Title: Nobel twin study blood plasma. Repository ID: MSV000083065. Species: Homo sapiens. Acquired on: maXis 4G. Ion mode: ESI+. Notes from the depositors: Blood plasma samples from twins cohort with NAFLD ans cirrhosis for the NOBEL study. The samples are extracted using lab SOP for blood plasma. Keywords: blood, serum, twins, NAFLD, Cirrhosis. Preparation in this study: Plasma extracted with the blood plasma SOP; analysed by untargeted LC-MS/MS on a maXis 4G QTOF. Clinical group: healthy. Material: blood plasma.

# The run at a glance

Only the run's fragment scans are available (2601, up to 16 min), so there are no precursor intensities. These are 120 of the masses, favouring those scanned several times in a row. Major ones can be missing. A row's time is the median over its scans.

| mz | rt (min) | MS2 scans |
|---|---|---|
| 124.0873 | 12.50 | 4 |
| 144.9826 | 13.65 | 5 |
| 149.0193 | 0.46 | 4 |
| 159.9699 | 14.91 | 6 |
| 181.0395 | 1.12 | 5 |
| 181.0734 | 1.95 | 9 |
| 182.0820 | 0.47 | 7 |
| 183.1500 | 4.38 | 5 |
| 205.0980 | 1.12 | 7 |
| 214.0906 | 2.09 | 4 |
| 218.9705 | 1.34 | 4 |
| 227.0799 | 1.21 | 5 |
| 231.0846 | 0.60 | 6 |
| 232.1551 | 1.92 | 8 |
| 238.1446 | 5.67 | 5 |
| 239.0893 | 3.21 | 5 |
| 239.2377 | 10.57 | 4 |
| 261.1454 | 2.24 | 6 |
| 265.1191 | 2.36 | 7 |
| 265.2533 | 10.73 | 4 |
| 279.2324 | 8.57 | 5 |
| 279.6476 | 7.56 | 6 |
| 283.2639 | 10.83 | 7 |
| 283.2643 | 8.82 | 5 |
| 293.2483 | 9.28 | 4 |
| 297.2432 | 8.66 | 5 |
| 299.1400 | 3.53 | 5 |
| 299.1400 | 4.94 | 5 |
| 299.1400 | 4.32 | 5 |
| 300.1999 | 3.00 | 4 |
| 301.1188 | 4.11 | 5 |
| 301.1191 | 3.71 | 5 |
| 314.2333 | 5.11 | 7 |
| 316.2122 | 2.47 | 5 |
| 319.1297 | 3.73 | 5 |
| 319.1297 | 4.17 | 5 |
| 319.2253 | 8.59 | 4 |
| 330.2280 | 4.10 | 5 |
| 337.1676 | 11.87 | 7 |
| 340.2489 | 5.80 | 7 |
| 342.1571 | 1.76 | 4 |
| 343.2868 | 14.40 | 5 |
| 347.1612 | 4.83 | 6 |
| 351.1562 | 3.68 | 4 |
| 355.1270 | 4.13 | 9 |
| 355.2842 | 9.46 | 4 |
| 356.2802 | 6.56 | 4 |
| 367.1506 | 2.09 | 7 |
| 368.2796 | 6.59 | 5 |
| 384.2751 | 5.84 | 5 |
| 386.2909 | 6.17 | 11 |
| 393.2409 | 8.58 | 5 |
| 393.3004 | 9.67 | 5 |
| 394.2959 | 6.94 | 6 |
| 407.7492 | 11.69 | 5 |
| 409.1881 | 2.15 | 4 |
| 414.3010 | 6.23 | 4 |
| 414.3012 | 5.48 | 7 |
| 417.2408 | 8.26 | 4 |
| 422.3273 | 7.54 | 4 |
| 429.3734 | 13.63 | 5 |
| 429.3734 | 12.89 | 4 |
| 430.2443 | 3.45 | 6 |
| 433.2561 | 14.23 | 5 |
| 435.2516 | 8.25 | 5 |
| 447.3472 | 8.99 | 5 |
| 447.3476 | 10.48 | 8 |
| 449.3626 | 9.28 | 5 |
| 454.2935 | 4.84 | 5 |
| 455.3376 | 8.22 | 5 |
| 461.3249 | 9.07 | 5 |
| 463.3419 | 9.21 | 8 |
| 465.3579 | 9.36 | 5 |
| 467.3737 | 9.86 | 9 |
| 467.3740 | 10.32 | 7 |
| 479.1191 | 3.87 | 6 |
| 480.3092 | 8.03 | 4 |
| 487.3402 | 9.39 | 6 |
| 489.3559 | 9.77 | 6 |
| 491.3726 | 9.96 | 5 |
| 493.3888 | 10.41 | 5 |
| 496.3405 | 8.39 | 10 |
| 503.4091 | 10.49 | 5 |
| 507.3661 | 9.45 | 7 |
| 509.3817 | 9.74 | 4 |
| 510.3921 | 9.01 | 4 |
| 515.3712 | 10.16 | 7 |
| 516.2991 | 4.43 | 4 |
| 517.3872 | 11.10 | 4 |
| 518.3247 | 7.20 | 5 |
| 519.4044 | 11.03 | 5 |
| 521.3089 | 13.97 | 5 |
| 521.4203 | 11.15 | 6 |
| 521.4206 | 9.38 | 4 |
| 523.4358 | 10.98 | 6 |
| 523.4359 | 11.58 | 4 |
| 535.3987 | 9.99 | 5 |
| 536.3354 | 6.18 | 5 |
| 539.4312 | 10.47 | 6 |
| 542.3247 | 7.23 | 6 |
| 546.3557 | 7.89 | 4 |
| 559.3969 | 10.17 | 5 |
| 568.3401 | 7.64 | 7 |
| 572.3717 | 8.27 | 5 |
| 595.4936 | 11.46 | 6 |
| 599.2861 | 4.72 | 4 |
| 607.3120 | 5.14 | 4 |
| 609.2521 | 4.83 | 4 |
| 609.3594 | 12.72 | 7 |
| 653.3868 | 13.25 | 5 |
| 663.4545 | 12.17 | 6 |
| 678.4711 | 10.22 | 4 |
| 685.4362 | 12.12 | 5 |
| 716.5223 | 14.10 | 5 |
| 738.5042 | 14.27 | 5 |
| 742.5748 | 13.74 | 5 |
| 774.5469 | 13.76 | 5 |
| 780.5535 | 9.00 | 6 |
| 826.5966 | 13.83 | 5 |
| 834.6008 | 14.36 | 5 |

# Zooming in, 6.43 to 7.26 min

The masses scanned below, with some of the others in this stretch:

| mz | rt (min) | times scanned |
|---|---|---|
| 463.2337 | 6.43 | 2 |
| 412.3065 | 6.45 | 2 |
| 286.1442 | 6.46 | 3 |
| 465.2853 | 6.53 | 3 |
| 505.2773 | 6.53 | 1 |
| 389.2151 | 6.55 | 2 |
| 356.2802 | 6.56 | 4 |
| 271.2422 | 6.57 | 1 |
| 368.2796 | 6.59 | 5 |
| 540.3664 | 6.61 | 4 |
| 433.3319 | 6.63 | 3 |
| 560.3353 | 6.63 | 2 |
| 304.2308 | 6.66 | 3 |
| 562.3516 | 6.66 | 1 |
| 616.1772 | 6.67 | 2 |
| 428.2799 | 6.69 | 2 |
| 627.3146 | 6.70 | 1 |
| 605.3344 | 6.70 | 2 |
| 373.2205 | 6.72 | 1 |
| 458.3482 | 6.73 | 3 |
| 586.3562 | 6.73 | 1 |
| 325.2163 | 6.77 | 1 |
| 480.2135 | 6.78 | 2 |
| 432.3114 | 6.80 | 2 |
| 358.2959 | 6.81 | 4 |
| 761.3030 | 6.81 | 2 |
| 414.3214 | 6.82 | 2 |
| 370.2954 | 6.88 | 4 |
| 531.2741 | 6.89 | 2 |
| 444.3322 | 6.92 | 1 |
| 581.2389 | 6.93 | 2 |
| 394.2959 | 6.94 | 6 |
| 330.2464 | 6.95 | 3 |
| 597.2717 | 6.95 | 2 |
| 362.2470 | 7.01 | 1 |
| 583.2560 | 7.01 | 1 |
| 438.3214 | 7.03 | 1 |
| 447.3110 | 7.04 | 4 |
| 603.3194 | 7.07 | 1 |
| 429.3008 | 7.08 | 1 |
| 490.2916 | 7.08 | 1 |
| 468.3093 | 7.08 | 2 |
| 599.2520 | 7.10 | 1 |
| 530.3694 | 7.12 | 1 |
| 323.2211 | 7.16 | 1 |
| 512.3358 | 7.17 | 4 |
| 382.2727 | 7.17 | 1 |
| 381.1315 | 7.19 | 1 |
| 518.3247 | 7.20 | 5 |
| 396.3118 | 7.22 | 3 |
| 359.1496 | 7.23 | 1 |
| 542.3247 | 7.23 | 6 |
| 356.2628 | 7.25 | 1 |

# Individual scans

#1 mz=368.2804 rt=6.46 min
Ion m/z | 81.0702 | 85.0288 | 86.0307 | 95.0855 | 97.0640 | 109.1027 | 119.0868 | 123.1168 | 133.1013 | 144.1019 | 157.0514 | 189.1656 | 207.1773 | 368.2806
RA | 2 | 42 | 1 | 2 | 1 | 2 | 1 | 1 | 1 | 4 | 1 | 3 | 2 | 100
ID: Level 3: CAR 14:2 | C21H37NO4 | [M+H]+.
Annotated peaks:
368.2806: C21H38NO4+ precursor
189.1656: C14H21+
144.1019: C7H14NO2+
95.0855: C7H11+
85.0288: C4H5O2+
81.0702: C6H9+

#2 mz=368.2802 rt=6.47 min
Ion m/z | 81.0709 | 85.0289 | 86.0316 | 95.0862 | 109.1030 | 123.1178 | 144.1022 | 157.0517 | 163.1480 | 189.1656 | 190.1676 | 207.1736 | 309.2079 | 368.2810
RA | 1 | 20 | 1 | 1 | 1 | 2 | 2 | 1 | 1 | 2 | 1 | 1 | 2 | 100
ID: CAR 14:2, C21H37NO4, [M+H]+; acylcarnitine by its class-specific fragments.
Annotated peaks:
368.2810: C21H38NO4+ precursor
309.2079: C18H29O4+ (C3H9N lost)
189.1656: C14H21+
163.1480: C12H19+
144.1022: C7H14NO2+
123.1178: C9H15+
95.0862: C7H11+
85.0289: C4H5O2+
81.0709: C6H9+

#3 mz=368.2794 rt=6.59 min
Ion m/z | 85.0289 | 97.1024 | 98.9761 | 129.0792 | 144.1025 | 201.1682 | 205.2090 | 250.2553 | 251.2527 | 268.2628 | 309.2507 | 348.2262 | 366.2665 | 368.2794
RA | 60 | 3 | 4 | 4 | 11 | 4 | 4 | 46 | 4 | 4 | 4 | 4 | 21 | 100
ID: Level 3: CAR 14:2 | C21H37NO4 | [M+H]+. Double-bond position and branching are not determined.
Annotated peaks:
368.2794: C21H38NO4+ precursor
250.2553: C17H32N+
144.1025: C7H14NO2+
97.1024: C7H13+
85.0289: C4H5O2+

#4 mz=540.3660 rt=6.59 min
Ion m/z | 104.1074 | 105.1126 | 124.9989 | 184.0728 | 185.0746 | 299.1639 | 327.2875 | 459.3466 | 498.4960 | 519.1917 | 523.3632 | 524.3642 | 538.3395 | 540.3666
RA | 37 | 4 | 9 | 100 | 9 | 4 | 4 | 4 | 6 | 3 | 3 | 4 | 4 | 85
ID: Composition C26H55NO8P+; not identified further. This scan alone may not settle the call.
Annotated peaks:
540.3666: C26H55NO8P+ precursor
299.1639: C12H28O6P+
104.1074: C5H14NO+

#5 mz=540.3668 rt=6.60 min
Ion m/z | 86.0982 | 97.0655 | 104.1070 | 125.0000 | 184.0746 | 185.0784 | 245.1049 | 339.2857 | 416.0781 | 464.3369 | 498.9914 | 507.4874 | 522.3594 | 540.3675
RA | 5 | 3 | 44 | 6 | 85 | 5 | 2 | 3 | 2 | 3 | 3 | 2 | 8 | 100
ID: Likely formula C26H54NO8P ([M+H]+, ion C26H55NO8P+).
Annotated peaks:
540.3675: C26H55NO8P+ precursor
522.3594: C26H53NO7P+ (H2O lost)
184.0746: C5H15NO4P+
125.0000: C2H6O4P+
104.1070: C5H14NO+

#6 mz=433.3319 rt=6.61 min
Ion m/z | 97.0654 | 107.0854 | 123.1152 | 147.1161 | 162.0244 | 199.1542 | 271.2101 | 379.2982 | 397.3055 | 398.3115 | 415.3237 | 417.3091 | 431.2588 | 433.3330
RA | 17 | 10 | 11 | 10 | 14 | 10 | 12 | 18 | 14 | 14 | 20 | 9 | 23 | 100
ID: Composition C27H45O4+; not identified further.

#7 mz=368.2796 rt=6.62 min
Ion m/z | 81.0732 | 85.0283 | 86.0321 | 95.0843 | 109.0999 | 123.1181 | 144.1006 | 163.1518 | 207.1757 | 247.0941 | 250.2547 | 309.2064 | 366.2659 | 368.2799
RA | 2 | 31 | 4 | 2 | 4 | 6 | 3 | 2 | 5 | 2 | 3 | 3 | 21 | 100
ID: Composition C21H38NO4+; not identified further. Class: Fatty Acyls.
Annotated peaks:
368.2799: C21H38NO4+ precursor
309.2064: C18H29O4+ (C3H9N lost)
250.2547: C17H32N+
207.1757: C14H23O+
123.1181: C9H15+
85.0283: C4H5O2+

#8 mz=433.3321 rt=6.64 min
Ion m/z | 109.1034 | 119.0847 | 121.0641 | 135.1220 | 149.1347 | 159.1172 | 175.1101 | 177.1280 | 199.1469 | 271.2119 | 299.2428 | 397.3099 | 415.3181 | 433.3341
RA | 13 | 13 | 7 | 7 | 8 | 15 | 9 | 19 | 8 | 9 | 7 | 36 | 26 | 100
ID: Composition C27H45O4+; not identified further. This scan alone may not settle the call.

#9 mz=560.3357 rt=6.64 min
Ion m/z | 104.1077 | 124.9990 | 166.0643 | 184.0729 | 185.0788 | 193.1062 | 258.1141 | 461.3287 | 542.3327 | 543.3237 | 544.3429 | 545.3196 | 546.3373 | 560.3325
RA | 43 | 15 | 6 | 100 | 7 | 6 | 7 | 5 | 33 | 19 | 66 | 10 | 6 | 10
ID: Likely formula C28H50NO8P ([M+H]+, ion C28H51NO8P+).

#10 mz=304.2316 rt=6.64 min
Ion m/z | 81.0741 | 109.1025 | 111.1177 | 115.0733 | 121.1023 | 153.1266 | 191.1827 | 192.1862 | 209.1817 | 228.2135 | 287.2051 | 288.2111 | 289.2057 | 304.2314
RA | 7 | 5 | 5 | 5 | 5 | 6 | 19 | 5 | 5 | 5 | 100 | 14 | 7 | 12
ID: Best ion formula, uncertain: C16H34NO2S+. This scan alone may not settle the call.
Annotated peaks:
304.2314: C16H34NO2S+ precursor
287.2051: C16H31O2S+ (NH3 lost)
121.1023: C9H13+
111.1177: C8H15+
109.1025: C8H13+

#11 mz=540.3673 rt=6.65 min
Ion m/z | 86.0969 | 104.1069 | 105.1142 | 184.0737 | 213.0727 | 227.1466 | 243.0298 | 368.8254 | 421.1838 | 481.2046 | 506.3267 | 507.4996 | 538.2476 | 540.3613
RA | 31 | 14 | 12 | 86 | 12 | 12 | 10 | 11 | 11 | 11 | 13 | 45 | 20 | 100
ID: Fragments with one fitting formula: 105.1142 C3H13N4+, 104.1069 C5H14NO+, 86.0969 C5H12N+.

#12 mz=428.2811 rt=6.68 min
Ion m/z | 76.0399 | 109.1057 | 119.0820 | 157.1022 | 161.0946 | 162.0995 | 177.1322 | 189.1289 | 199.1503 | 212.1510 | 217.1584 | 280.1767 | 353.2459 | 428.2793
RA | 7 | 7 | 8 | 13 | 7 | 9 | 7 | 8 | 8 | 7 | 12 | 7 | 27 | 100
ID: Fragments with one fitting formula: 157.1022 C12H13+, 119.0820 C4H11N2O2+, 76.0399 C2H6NO2+.

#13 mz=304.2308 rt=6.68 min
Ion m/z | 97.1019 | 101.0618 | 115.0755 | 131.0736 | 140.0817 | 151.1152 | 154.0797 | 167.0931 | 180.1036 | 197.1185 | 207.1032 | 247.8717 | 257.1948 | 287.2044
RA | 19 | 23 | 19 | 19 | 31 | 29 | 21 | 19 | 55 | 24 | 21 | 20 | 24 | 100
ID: Best ion formula, uncertain: C16H34NO2S+. This scan alone may not settle the call.

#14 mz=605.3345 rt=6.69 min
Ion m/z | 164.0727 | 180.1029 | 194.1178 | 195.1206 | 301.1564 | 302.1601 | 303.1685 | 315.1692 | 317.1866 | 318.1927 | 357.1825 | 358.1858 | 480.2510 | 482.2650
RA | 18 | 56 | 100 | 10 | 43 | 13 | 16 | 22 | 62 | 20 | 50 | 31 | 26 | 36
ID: Likely formula C34H44N4O6 ([M+H]+, ion C34H45N4O6+). Class: Tetrapyrroles and derivatives.
Annotated peaks:
482.2650: C27H36N3O5+
480.2510: C27H34N3O5+
358.1858: C15H26N4O6+•
357.1825: C20H25N2O4+
317.1866: C18H25N2O3+
303.1685: C12H23N4O5+
301.1564: C17H21N2O3+
194.1178: C11H16NO2+
180.1029: C10H14NO2+

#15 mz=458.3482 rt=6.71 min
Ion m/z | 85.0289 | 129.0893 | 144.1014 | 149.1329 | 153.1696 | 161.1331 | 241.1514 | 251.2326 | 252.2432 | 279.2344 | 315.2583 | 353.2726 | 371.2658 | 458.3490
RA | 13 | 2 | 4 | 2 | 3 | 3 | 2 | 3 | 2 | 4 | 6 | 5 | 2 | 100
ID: CAR 18:1;O2, C25H47NO6, [M+H]+; acylcarnitine by its class-specific fragments. The places of the oxygens and of any double bond are not determined.
Annotated peaks:
458.3490: C25H48NO6+ precursor
353.2726: C24H35NO+•
279.2344: C18H31O2+
161.1331: C12H17+
149.1329: C11H17+
85.0289: C4H5O2+

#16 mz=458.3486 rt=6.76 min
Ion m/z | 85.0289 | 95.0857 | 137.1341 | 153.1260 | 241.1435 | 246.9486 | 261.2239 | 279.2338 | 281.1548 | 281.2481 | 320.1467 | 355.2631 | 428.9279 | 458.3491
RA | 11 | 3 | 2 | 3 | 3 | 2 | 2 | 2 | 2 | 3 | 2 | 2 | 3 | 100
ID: Composition C25H48NO6+; not identified further. This scan alone may not settle the call.

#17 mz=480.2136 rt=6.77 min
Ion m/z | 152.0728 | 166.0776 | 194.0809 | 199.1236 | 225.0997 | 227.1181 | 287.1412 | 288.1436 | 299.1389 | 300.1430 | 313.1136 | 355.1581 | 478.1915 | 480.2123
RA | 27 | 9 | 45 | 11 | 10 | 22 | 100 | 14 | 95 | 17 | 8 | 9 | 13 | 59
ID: Best ion formula, uncertain: C26H30N3O6+.
Annotated peaks:
480.2123: C26H30N3O6+ precursor
299.1389: C17H19N2O3+
287.1412: C16H19N2O3+
227.1181: C14H15N2O+
225.0997: C11H15NO4+•
199.1236: C13H15N2+
194.0809: C10H12NO3+

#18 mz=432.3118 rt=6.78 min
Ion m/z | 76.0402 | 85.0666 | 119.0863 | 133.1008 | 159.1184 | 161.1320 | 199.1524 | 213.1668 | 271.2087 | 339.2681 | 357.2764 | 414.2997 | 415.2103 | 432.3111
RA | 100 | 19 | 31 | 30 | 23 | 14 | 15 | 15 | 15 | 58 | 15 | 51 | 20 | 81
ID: Likely formula C26H41NO4 ([M+H]+, ion C26H42NO4+). Class: Steroids and steroid derivatives.
Candidates, with the chance of each:
0.18 CC(CCC(=O)NCC(=O)O)C1CCC2C3CCC4CC(=O)CCC4(C)C3CCC12C as [M+H]+ (in silico)
0.03 Glycoursodeoxycholic acid, CC(CCC(=O)NCC(=O)O)C1CCC2C3C(O)CC4CC(O)CCC4(C)C3CCC12C as [M+H-H2O]+
0.79 something else
Annotated peaks:
432.3111: C26H42NO4+ precursor
414.2997: C26H40NO3+ (H2O lost)
339.2681: C24H35O+ (C2H7NO3 lost)
159.1184: C12H15+
133.1008: C10H13+
119.0863: C9H11+
76.0402: C2H6NO2+

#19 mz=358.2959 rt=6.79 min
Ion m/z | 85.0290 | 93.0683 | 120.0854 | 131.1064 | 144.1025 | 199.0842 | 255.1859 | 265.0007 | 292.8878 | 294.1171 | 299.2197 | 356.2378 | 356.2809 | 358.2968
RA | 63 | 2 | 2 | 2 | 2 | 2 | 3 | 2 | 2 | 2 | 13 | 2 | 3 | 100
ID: Best ion formula, uncertain: C20H40NO4+. Class: Fatty Acyls.
Annotated peaks:
358.2968: C20H40NO4+ precursor
85.0290: C4H5O2+

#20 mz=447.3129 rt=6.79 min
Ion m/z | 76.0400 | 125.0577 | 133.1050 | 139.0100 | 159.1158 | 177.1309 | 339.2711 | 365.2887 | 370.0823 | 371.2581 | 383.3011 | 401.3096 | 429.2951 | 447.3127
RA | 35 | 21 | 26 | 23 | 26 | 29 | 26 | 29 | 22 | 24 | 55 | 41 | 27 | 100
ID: Precursor loses CH2O2 to 401.3096. Fragments with one fitting formula: 76.0400 C2H6NO2+.

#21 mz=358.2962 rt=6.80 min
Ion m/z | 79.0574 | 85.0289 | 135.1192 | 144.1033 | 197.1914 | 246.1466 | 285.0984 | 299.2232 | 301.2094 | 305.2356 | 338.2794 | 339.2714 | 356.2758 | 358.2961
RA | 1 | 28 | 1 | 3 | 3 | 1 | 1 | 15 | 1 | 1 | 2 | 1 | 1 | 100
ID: Level 3: CAR 13:0 | C20H39NO4 | [M+H]+. The spectrum gives chain length, not branching or attachment site.
Annotated peaks:
358.2961: C20H40NO4+ precursor
299.2232: C17H31O4+ (C3H9N lost)
197.1914: C13H25O+
144.1033: C7H14NO2+
85.0289: C4H5O2+

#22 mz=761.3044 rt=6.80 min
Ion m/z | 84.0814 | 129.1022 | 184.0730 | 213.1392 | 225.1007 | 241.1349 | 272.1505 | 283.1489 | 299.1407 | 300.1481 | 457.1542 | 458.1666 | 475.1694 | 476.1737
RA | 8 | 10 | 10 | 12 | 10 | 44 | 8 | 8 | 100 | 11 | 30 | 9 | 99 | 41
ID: Best ion formula, uncertain: C39H45N4O12+.
Candidates for C39H44N4O12 [M+H]+, with the chance of each:
0.16 Bilirubin glucuronide, C=CC1=C(C)C(=Cc2[nH]c(Cc3[nH]c(C=C4NC(=O)C(C)=C4C=C)c(C)c3CCC(=O)O)c(CCC(=O)OC3OC(C(=O)O)C(O)C(O)C3O)c2C)NC1=O
0.06 C=CC1=C(C)C(=Cc2[nH]c(Cc3c(CCC(=O)O)c(C)c(C=C4NC(=O)C(C)=C4C=C)n3C3OC(C(=O)O)C(O)C(O)C3O)c(CCC(=O)O)c2C)NC1=O (in silico)
0.05 mono(glucosyluronic acid)bilirubin, C=CC1=C(C)C(=Cc2[nH]c(Cc3[nH]c(C=C4NC(=O)C(C)=C4C=C)c(C)c3CCC(=O)OC3OC(C(=O)O)C(O)C(O)C3O)c(CCC(=O)O)c2C)NC1=O
0.03 C=CC1=C(C)C(=Cc2[nH]c(Cc3[nH]c(C=C4NC(=O)C(C)=C4C=C)c(C)c3CCC(=O)O)c(CCC(=O)OC3C(O)C(O)OC(C(=O)O)C3O)c2C)NC1=O
0.70 something else
Annotated peaks:
458.1666: C20H28NO11+
300.1481: C17H20N2O3+•
299.1407: C17H19N2O3+
283.1489: C22H19+
272.1505: C13H22NO5+
241.1349: C15H17N2O+
225.1007: C11H15NO4+•
213.1392: C14H17N2+
129.1022: C6H13N2O+
84.0814: C5H10N+

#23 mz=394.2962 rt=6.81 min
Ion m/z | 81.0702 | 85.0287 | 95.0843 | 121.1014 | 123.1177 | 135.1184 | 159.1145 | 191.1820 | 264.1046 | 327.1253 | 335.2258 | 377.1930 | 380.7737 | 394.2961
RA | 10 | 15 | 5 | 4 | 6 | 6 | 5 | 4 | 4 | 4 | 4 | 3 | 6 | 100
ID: Best ion formula, uncertain: C23H40NO4+.

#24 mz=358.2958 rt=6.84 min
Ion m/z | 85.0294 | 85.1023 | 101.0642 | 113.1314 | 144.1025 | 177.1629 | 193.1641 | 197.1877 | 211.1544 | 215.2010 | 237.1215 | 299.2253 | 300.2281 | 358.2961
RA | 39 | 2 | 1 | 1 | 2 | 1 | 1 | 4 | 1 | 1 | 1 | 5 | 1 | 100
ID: Fragments are those of a acylcarnitine. Mass fits CAR 13:0, C20H39NO4, as [M+H]+.
Annotated peaks:
358.2961: C20H40NO4+ precursor
144.1025: C7H14NO2+
85.1023: C6H13+
85.0294: C4H5O2+

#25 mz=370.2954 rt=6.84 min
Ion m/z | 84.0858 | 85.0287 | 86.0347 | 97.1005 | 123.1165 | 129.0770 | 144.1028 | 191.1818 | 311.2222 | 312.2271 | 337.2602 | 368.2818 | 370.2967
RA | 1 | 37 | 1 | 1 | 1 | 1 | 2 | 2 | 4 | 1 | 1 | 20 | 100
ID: CAR 14:1, C21H39NO4, [M+H]+; acylcarnitine by its class-specific fragments. Double-bond position and branching are not determined.
Annotated peaks:
370.2967: C21H40NO4+ precursor
311.2222: C18H31O4+ (C3H9N lost)
144.1028: C7H14NO2+
85.0287: C4H5O2+

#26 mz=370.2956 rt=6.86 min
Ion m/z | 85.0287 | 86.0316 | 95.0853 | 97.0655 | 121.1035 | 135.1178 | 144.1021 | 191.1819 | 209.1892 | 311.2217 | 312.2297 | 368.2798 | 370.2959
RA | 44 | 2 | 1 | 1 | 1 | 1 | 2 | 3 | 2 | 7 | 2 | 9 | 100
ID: Level 3: CAR 14:1 | C21H39NO4 | [M+H]+. Double-bond position and branching are not determined.
Annotated peaks:
370.2959: C21H40NO4+ precursor
311.2217: C18H31O4+ (C3H9N lost)
144.1021: C7H14NO2+
85.0287: C4H5O2+

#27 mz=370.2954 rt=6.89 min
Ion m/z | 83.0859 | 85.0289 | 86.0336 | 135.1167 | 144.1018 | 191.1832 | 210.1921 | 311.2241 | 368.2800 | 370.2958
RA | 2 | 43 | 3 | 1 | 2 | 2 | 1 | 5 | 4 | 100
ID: Lipid: CAR 14:1 (C21H39NO4, [M+H]+).
Annotated peaks:
370.2958: C21H40NO4+ precursor
311.2241: C18H31O4+ (C3H9N lost)
144.1018: C7H14NO2+
85.0289: C4H5O2+

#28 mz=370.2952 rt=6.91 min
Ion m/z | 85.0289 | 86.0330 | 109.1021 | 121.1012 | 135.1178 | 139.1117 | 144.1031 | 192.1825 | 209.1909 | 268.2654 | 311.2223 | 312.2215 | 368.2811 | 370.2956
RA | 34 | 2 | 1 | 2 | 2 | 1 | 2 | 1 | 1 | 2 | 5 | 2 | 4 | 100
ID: acylcarnitine; CAR 14:1; C21H39NO4; [M+H]+.
Annotated peaks:
370.2956: C21H40NO4+ precursor
311.2223: C18H31O4+ (C3H9N lost)
268.2654: C17H34NO+
144.1031: C7H14NO2+
135.1178: C10H15+
121.1012: C9H13+
109.1021: C8H13+
85.0289: C4H5O2+

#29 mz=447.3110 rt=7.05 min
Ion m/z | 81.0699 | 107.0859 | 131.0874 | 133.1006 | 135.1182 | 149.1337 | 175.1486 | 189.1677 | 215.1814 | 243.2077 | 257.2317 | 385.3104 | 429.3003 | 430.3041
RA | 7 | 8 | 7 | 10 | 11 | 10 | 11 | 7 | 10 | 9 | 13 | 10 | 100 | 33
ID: Composition C27H43O5+; not identified further.
Annotated peaks:
429.3003: C27H41O4+ (H2O lost)
385.3104: C26H41O2+ (CH2O3 lost)
215.1814: C16H23+
175.1486: C13H19+
149.1337: C11H17+
135.1182: C10H15+
107.0859: C8H11+
81.0699: C6H9+

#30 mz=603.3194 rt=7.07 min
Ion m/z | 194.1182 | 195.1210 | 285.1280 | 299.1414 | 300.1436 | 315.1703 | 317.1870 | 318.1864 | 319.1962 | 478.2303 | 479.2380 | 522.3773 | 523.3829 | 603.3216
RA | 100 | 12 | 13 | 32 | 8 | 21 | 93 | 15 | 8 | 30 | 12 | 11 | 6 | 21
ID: Likely formula C34H42N4O6 ([M+H]+, ion C34H43N4O6+). Class: Tetrapyrroles and derivatives.
Annotated peaks:
603.3216: C34H43N4O6+ precursor
479.2380: C31H31N2O3+
318.1864: C22H24NO+
317.1870: C18H25N2O3+
315.1703: C18H23N2O3+
299.1414: C17H19N2O3+
285.1280: C21H17O+
194.1182: C11H16NO2+

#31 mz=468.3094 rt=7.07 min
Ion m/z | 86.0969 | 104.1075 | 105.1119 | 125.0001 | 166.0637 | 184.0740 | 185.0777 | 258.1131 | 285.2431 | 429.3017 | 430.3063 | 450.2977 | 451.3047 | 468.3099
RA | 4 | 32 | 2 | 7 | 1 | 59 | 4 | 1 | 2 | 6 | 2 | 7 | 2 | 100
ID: [M+H]+ of LPC 14:0, C22H46NO7P (rule-based lipid annotation).
Annotated peaks:
468.3099: C22H47NO7P+ precursor
450.2977: C22H45NO6P+ (H2O lost)
429.3017: C20H46O7P+ (C2HN lost)
184.0740: C5H15NO4P+
125.0001: C2H6O4P+
104.1075: C5H14NO+
86.0969: C5H12N+

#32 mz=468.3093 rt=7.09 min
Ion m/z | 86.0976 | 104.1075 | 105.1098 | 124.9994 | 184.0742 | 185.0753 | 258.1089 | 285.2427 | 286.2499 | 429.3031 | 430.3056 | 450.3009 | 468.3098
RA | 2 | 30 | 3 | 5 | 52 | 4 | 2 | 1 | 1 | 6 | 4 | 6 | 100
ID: [M+H]+ of LPC 14:0, C22H46NO7P (rule-based lipid annotation). Branching and the place of the chain on the backbone are not determined.
Annotated peaks:
468.3098: C22H47NO7P+ precursor
450.3009: C22H45NO6P+ (H2O lost)
184.0742: C5H15NO4P+
124.9994: C2H6O4P+
104.1075: C5H14NO+

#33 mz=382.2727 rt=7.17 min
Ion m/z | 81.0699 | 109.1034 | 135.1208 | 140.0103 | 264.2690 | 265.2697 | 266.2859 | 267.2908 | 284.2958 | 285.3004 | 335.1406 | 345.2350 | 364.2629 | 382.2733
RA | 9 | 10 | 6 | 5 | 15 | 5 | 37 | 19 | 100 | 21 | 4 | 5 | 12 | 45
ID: [M+H]+ of SPBP 18:0;O2, C18H40NO5P.
Annotated peaks:
382.2733: C18H41NO5P+ precursor
364.2629: C18H39NO4P+ (H2O lost)
284.2958: C18H38NO+ (H3PO4 lost)
81.0699: C6H9+

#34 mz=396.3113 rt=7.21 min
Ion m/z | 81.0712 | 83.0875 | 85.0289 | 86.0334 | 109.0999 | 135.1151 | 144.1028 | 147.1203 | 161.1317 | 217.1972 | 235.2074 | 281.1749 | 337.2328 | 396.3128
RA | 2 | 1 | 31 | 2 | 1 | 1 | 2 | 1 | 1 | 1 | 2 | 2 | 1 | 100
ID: Composition C23H42NO4+; not identified further. Class: Fatty Acyls.
Annotated peaks:
396.3128: C23H42NO4+ precursor
281.1749: C16H25O4+
235.2074: C16H27O+
144.1028: C7H14NO2+
85.0289: C4H5O2+
81.0712: C6H9+

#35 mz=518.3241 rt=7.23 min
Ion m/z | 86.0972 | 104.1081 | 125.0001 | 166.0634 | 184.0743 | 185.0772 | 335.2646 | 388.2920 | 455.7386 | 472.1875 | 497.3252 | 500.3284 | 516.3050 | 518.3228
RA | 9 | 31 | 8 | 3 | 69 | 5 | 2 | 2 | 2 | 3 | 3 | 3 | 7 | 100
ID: [M+H]+ of LPC 18:3, C26H48NO7P (rule-based lipid annotation). The chain is known only by its carbons and double bonds.
Annotated peaks:
518.3228: C26H49NO7P+ precursor
184.0743: C5H15NO4P+
166.0634: C5H13NO3P+
125.0001: C2H6O4P+
104.1081: C5H14NO+
86.0972: C5H12N+

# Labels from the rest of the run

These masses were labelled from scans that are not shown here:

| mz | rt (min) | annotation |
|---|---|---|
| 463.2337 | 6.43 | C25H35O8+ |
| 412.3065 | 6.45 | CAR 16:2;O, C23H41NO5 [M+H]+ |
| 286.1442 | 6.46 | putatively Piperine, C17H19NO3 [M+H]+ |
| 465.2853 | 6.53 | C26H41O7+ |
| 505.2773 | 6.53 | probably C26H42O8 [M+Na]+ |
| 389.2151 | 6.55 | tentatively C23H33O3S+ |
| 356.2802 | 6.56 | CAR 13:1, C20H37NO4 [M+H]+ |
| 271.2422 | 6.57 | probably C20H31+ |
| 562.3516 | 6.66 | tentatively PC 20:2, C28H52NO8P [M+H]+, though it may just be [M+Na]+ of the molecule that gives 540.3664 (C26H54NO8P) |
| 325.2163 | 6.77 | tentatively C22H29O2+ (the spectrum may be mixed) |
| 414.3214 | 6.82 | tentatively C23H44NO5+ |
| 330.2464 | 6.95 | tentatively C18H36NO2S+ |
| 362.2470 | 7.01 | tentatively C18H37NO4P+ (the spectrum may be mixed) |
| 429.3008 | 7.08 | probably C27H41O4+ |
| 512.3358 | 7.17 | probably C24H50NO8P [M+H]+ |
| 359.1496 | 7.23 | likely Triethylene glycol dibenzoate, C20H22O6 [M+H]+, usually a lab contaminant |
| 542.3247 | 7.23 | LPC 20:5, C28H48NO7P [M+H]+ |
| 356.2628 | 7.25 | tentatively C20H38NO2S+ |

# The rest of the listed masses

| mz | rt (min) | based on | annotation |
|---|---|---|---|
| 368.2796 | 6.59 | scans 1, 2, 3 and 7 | CAR 14:2, C21H37NO4 [M+H]+ |
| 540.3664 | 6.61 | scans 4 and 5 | probably C26H54NO8P [M+H]+ |
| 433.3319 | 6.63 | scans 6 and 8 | probably C27H45O4+ |
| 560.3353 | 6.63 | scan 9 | probably C28H50NO8P [M+H]+ |
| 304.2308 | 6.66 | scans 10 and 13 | tentatively C16H34NO2S+ |
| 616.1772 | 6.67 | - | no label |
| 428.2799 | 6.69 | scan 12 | no label |
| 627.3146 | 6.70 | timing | probably [M+Na]+ of the molecule that gives 605.3344 (C34H44N4O6) |
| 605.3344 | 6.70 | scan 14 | probably C34H44N4O6 [M+H]+ |
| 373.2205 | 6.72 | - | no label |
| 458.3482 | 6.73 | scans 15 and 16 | CAR 18:1;O2, C25H47NO6 [M+H]+ |
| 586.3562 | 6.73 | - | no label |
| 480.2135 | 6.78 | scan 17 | tentatively C26H30N3O6+ |
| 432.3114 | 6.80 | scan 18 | probably C26H41NO4 [M+H]+ |
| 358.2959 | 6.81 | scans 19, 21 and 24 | CAR 13:0, C20H39NO4 [M+H]+ |
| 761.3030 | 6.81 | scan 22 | tentatively C39H45N4O12+ |
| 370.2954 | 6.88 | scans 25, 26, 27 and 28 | CAR 14:1, C21H39NO4 [M+H]+ |
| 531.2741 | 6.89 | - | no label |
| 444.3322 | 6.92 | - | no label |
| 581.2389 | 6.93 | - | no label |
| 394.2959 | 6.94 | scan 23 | tentatively C23H40NO4+ |
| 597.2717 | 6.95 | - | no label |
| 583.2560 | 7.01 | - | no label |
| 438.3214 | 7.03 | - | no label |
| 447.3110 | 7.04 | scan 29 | C27H43O5+ |
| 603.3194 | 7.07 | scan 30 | probably C34H42N4O6 [M+H]+ |
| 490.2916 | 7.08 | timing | probably [M+Na]+ of the molecule that gives 468.3093 (LPC 14:0) |
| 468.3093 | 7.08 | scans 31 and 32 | LPC 14:0, C22H46NO7P [M+H]+ |
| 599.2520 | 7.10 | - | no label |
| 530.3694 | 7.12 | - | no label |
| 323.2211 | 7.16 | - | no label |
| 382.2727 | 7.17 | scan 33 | SPBP 18:0;O2, C18H40NO5P [M+H]+ |
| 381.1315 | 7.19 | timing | probably [M+Na]+ of the molecule that gives 359.1496 (likely Triethylene glycol dibenzoate), usually a lab contaminant |
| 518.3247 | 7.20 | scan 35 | LPC 18:3, C26H48NO7P [M+H]+ |
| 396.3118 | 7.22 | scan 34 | C23H42NO4+ |

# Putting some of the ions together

- At 6.70 min, 2 masses probably come from one molecule, C34H44N4O6: 605.3344 [M+H]+ and 627.3146 [M+Na]+.
- At 7.08 min, 2 masses probably come from one molecule, LPC 14:0 (C22H46NO7P): 468.3093 [M+H]+ and 490.2916 [M+Na]+.
- At 7.23 min, 2 masses probably come from one molecule, likely Triethylene glycol dibenzoate (C20H22O6), usually a lab contaminant: 359.1496 [M+H]+ and 381.1315 [M+Na]+.